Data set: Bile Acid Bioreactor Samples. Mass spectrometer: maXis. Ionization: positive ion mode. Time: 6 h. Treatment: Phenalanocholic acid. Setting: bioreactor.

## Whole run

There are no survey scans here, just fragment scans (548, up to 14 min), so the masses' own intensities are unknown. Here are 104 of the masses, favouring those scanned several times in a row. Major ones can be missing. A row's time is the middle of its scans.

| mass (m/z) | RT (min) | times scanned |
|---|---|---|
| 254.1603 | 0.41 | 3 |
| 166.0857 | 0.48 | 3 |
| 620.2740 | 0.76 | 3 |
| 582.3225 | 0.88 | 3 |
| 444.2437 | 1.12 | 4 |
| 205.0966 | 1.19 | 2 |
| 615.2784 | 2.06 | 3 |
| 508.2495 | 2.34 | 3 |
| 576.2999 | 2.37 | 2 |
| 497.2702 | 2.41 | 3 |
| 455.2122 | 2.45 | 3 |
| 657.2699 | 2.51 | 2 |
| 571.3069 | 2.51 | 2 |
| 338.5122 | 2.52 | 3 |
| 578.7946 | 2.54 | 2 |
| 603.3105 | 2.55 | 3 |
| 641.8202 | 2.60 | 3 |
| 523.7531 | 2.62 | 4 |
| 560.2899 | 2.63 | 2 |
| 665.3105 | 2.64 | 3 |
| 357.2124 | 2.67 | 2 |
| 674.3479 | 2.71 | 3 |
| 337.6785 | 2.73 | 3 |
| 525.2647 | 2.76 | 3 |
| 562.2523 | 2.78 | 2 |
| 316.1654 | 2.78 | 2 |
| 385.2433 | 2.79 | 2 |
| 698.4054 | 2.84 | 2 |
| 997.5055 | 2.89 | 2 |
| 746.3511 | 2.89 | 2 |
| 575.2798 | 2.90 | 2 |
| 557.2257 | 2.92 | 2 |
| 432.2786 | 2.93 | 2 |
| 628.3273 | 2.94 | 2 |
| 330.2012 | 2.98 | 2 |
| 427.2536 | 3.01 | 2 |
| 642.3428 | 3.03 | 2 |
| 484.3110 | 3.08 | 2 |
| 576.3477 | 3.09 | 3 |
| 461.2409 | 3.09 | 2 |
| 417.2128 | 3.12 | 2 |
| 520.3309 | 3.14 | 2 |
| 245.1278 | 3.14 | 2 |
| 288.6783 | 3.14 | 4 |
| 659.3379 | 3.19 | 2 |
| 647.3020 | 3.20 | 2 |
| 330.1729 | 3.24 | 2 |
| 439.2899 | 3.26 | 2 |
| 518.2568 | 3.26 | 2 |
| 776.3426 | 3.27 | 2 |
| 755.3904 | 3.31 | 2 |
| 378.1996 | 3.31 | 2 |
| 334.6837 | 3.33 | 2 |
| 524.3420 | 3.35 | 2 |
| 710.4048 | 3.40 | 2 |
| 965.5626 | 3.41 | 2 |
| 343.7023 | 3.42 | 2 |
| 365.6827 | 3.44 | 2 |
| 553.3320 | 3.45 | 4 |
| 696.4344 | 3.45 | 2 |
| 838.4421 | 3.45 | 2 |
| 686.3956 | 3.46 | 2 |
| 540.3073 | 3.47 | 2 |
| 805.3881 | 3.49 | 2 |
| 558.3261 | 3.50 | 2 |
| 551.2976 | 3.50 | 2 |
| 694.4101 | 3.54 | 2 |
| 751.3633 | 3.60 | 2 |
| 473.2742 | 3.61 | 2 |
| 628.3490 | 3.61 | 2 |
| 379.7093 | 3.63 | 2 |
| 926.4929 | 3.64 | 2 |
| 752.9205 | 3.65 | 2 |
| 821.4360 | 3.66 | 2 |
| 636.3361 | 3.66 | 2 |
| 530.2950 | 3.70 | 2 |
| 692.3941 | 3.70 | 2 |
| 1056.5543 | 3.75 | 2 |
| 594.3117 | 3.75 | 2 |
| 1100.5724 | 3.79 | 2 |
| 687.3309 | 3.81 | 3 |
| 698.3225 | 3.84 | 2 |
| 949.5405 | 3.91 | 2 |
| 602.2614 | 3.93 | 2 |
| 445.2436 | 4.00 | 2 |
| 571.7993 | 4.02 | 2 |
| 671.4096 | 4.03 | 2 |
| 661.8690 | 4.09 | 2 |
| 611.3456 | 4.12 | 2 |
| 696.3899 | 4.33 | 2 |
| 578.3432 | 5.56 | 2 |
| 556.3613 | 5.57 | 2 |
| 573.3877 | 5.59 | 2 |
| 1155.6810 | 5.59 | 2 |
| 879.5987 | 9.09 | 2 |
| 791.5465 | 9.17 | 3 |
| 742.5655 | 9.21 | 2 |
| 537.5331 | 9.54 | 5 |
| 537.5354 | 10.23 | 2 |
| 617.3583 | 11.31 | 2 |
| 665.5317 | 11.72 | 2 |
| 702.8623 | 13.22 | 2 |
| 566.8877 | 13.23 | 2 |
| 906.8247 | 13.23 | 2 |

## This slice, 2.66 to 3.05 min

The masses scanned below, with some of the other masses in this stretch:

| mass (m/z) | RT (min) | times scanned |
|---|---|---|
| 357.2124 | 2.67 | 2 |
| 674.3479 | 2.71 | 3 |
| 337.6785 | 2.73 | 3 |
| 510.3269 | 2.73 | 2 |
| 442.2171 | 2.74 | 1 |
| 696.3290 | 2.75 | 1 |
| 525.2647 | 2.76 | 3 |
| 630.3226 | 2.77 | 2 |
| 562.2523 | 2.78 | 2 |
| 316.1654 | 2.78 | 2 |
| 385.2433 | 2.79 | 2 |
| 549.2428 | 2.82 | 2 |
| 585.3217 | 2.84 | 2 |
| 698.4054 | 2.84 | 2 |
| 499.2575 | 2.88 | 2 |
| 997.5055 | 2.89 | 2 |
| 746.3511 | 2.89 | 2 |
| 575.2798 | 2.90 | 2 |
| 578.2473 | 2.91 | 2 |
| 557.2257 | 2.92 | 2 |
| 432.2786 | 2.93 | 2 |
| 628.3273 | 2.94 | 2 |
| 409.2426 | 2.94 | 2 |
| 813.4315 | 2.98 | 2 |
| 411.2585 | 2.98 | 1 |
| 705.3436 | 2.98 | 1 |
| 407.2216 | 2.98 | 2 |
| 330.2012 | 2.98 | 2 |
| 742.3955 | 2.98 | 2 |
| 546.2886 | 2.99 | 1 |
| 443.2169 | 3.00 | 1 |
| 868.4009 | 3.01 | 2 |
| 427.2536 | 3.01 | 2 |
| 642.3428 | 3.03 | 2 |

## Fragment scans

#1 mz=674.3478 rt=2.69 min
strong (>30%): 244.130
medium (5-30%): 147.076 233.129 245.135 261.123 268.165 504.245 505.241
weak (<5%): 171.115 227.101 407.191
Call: [M+H]+ of C32H47N7O9; a weak lead is CC(N)C(=O)NC(C(=O)N1CCCC1C(=O)NC(Cc1ccc(O)cc1)C(=O)N1CCCC1C(=O)NC(CCC(N)=O)C(=O)O)C(C)C or something close to it. Confidence 0.50.
Fragment ions:
  268.165 = C13H22N3O3+
  261.123 = C14H17N2O3+
  233.129 = C13H17N2O2+
  147.076 = C5H11N2O3+

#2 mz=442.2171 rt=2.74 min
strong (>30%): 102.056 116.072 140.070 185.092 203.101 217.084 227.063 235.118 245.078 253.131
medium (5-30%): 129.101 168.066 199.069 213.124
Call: Low-mass fragments fit 116.072 C5H10NO2+, 102.056 C4H8NO2+. No formula scored well. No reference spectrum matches.

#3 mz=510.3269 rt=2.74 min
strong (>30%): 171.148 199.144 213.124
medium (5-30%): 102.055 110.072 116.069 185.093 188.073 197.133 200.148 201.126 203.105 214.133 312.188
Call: [M+H]+ of C25H43N5O6; probably CC(C)C(N)C(=O)NC(C(=O)NC(C(=O)N1CCCC1C(=O)N1CCCC1C(=O)O)C(C)C)C(C)C or a near isomer. Confidence 0.73. Class: Polypeptides. A better scan would help confirm this.
Fragment ions:
  312.188 = C10H26N5O6+
  214.133 = C13H16N3+
  213.124 = C10H17N2O3+
  201.126 = C14H17O+
  199.144 = C10H19N2O2+
  197.133 = C15H17+
  185.093 = C8H13N2O3+
  171.148 = C9H19N2O+
  110.072 = C5H8N3+
  102.055 = C4H8NO2+

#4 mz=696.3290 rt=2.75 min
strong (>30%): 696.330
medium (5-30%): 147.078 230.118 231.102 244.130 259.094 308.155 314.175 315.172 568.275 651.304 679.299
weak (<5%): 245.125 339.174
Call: Elutes with scan 1, and the two masses fit one molecule, C32H47N7O9, as [M+H]+ there and [M+Na]+ here. The ion is then C32H47N7NaO9+.
Fragment ions:
  696.330 = precursor
  679.299 = C32H44N6NaO9+ (loss of NH3)

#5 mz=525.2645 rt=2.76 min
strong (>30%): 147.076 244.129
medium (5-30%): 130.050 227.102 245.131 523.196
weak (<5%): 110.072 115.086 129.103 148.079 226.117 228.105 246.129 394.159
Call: C23H37N6O8+; most likely C23H36N6O8 as [M+H]+. No structure assigned. Confidence 0.88. Class: Polypeptides.
Fragment ions:
  394.159 = C18H24N3O7+
  246.129 = C18H16N+
  244.129 = C10H18N3O4+
  147.076 = C5H11N2O3+
  130.050 = C5H8NO3+
Structure candidates for C23H36N6O8 [M+H]+, most likely first:
  6% CC(C)CC(NC(=O)CNC(=O)C1CCC(=O)N1)C(=O)N1CCCC1C(=O)NC(CCC(N)=O)C(=O)O (in silico)
  4% CCC(C)C(NC(=O)CNC(=O)C1CCC(=O)N1)C(=O)N1CCCC1C(=O)NC(CCC(N)=O)C(=O)O (in silico)
  90% none of these

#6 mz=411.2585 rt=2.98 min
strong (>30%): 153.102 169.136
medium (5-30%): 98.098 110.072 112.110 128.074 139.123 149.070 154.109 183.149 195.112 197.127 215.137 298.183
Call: Ion formula probably C20H35N4O5+. A better scan would help confirm this. Confidence 0.75.
Fragment ions:
  298.183 = C19H24NO2+
  215.137 = C10H19N2O3+
  197.127 = C10H17N2O2+
  195.112 = C10H15N2O2+
  183.149 = C10H19N2O+
  153.102 = C8H13N2O+
  149.070 = C8H9N2O+
  139.123 = C8H15N2+
  112.110 = C7H14N+
  110.072 = C5H8N3+
  98.098 = C6H12N+

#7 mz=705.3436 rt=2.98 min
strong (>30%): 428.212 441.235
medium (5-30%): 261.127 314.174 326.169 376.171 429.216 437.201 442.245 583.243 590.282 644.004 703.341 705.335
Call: No formula scored well. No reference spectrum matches.

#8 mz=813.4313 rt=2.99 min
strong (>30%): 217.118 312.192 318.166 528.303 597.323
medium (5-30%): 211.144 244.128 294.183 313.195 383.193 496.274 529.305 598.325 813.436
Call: C36H61N8O13+; most likely C36H60N8O13 as [M+H]+. No structure assigned. Confidence 0.81.
Fragment ions:
  813.436 = precursor
  211.144 = C11H19N2O2+

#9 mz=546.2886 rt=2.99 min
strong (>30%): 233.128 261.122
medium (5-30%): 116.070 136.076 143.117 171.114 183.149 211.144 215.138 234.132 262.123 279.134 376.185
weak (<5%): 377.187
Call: [M+H]+ of C27H39N5O7; a weak lead is CC(N)C(=O)NC(C(=O)N1CCCC1C(=O)NC(Cc1ccc(O)cc1)C(=O)N1CCCC1C(=O)O)C(C)C or something close to it. A better scan would help confirm this. Confidence 0.55.
Fragment ions:
  279.134 = C14H19N2O4+
  261.122 = C14H17N2O3+
  233.128 = C13H17N2O2+
  215.138 = C10H19N2O3+
  211.144 = C11H19N2O2+
  183.149 = C10H19N2O+
  171.114 = C8H15N2O2+
  143.117 = C7H15N2O+
  136.076 = C8H10NO+
  116.070 = C5H10NO2+

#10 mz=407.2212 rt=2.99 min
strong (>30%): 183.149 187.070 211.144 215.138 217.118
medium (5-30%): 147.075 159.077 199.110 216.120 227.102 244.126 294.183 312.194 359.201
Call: Low-mass fragments fit 147.075 C5H11N2O3+. Ranked ion formulas (unconfirmed): C18H35N2O6S+, score 0.12. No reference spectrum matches.

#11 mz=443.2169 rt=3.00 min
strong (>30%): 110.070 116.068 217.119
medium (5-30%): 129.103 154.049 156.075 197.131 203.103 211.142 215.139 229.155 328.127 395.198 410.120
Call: No formula scored well. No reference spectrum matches.

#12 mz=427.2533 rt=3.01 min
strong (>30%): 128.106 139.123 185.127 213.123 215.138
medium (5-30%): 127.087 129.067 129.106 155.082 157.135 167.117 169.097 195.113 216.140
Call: C20H35N4O6+; most likely C20H34N4O6 as [M+H]+. No structure assigned. Confidence 0.78.
Fragment ions:
  215.138 = C10H19N2O3+
  213.123 = C10H17N2O3+
  195.113 = C10H15N2O2+
  185.127 = C9H17N2O2+
  169.097 = C8H13N2O2+
  167.117 = C9H15N2O+
  157.135 = C8H17N2O+
  155.082 = C7H11N2O2+
  139.123 = C8H15N2+
  129.067 = C5H9N2O2+
  128.106 = C7H14NO+
  127.087 = C6H11N2O+

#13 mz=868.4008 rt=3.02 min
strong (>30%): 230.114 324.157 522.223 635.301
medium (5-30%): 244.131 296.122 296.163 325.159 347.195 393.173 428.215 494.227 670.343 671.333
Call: Ion formula probably C37H58N9O15+. A better scan would help confirm this. Confidence 0.77.

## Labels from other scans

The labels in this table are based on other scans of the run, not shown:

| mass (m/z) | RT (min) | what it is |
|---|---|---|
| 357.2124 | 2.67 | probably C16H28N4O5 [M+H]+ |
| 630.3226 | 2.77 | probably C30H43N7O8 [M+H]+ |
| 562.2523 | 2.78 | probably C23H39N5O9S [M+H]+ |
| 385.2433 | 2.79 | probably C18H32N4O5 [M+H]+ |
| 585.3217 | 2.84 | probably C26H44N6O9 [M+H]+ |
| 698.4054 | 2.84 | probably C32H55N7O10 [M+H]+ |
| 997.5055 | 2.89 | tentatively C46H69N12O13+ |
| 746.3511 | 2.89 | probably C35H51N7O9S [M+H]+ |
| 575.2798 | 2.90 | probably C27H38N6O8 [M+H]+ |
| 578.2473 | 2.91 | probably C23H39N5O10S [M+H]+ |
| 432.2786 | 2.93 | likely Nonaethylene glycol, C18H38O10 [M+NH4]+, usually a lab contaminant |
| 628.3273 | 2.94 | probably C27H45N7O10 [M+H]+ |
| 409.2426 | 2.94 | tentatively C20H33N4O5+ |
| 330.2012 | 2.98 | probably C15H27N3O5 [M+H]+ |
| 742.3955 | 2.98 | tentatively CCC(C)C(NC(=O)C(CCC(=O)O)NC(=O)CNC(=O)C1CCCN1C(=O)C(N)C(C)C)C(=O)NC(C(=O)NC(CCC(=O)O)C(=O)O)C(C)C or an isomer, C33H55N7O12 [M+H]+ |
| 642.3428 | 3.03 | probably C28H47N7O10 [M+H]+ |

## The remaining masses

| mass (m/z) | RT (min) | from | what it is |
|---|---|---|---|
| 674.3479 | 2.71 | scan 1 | tentatively CC(N)C(=O)NC(C(=O)N1CCCC1C(=O)NC(Cc1ccc(O)cc1)C(=O)N1CCCC1C(=O)NC(CCC(N)=O)C(=O)O)C(C)C or an isomer, C32H47N7O9 [M+H]+ |
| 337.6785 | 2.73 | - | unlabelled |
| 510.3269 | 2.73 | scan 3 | likely CC(C)C(N)C(=O)NC(C(=O)NC(C(=O)N1CCCC1C(=O)N1CCCC1C(=O)O)C(C)C)C(C)C or an isomer, C25H43N5O6 [M+H]+ |
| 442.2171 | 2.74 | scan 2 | unlabelled |
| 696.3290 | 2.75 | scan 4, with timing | probably [M+Na]+ of the molecule that gives 674.3479 (C32H47N7O9) |
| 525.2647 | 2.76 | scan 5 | probably C23H36N6O8 [M+H]+ |
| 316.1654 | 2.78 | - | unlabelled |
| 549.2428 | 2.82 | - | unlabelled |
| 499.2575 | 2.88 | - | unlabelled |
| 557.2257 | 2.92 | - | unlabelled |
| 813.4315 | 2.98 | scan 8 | probably C36H60N8O13 [M+H]+ |
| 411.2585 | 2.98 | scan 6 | tentatively C20H35N4O5+ |
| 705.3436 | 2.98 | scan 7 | unlabelled |
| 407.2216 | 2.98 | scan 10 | unlabelled |
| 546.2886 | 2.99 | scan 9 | tentatively CC(N)C(=O)NC(C(=O)N1CCCC1C(=O)NC(Cc1ccc(O)cc1)C(=O)N1CCCC1C(=O)O)C(C)C or an isomer, C27H39N5O7 [M+H]+ |
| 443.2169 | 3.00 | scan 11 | unlabelled |
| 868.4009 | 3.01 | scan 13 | tentatively C37H58N9O15+ |
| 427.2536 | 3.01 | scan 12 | probably C20H34N4O6 [M+H]+ |

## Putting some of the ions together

- At 2.71 min, 2 masses probably come from one molecule, tentatively CC(N)C(=O)NC(C(=O)N1CCCC1C(=O)NC(Cc1ccc(O)cc1)C(=O)N1CCCC1C(=O)NC(CCC(N)=O)C(=O)O)C(C)C or an isomer (C32H47N7O9): 674.3479 [M+H]+ and 696.3290 [M+Na]+.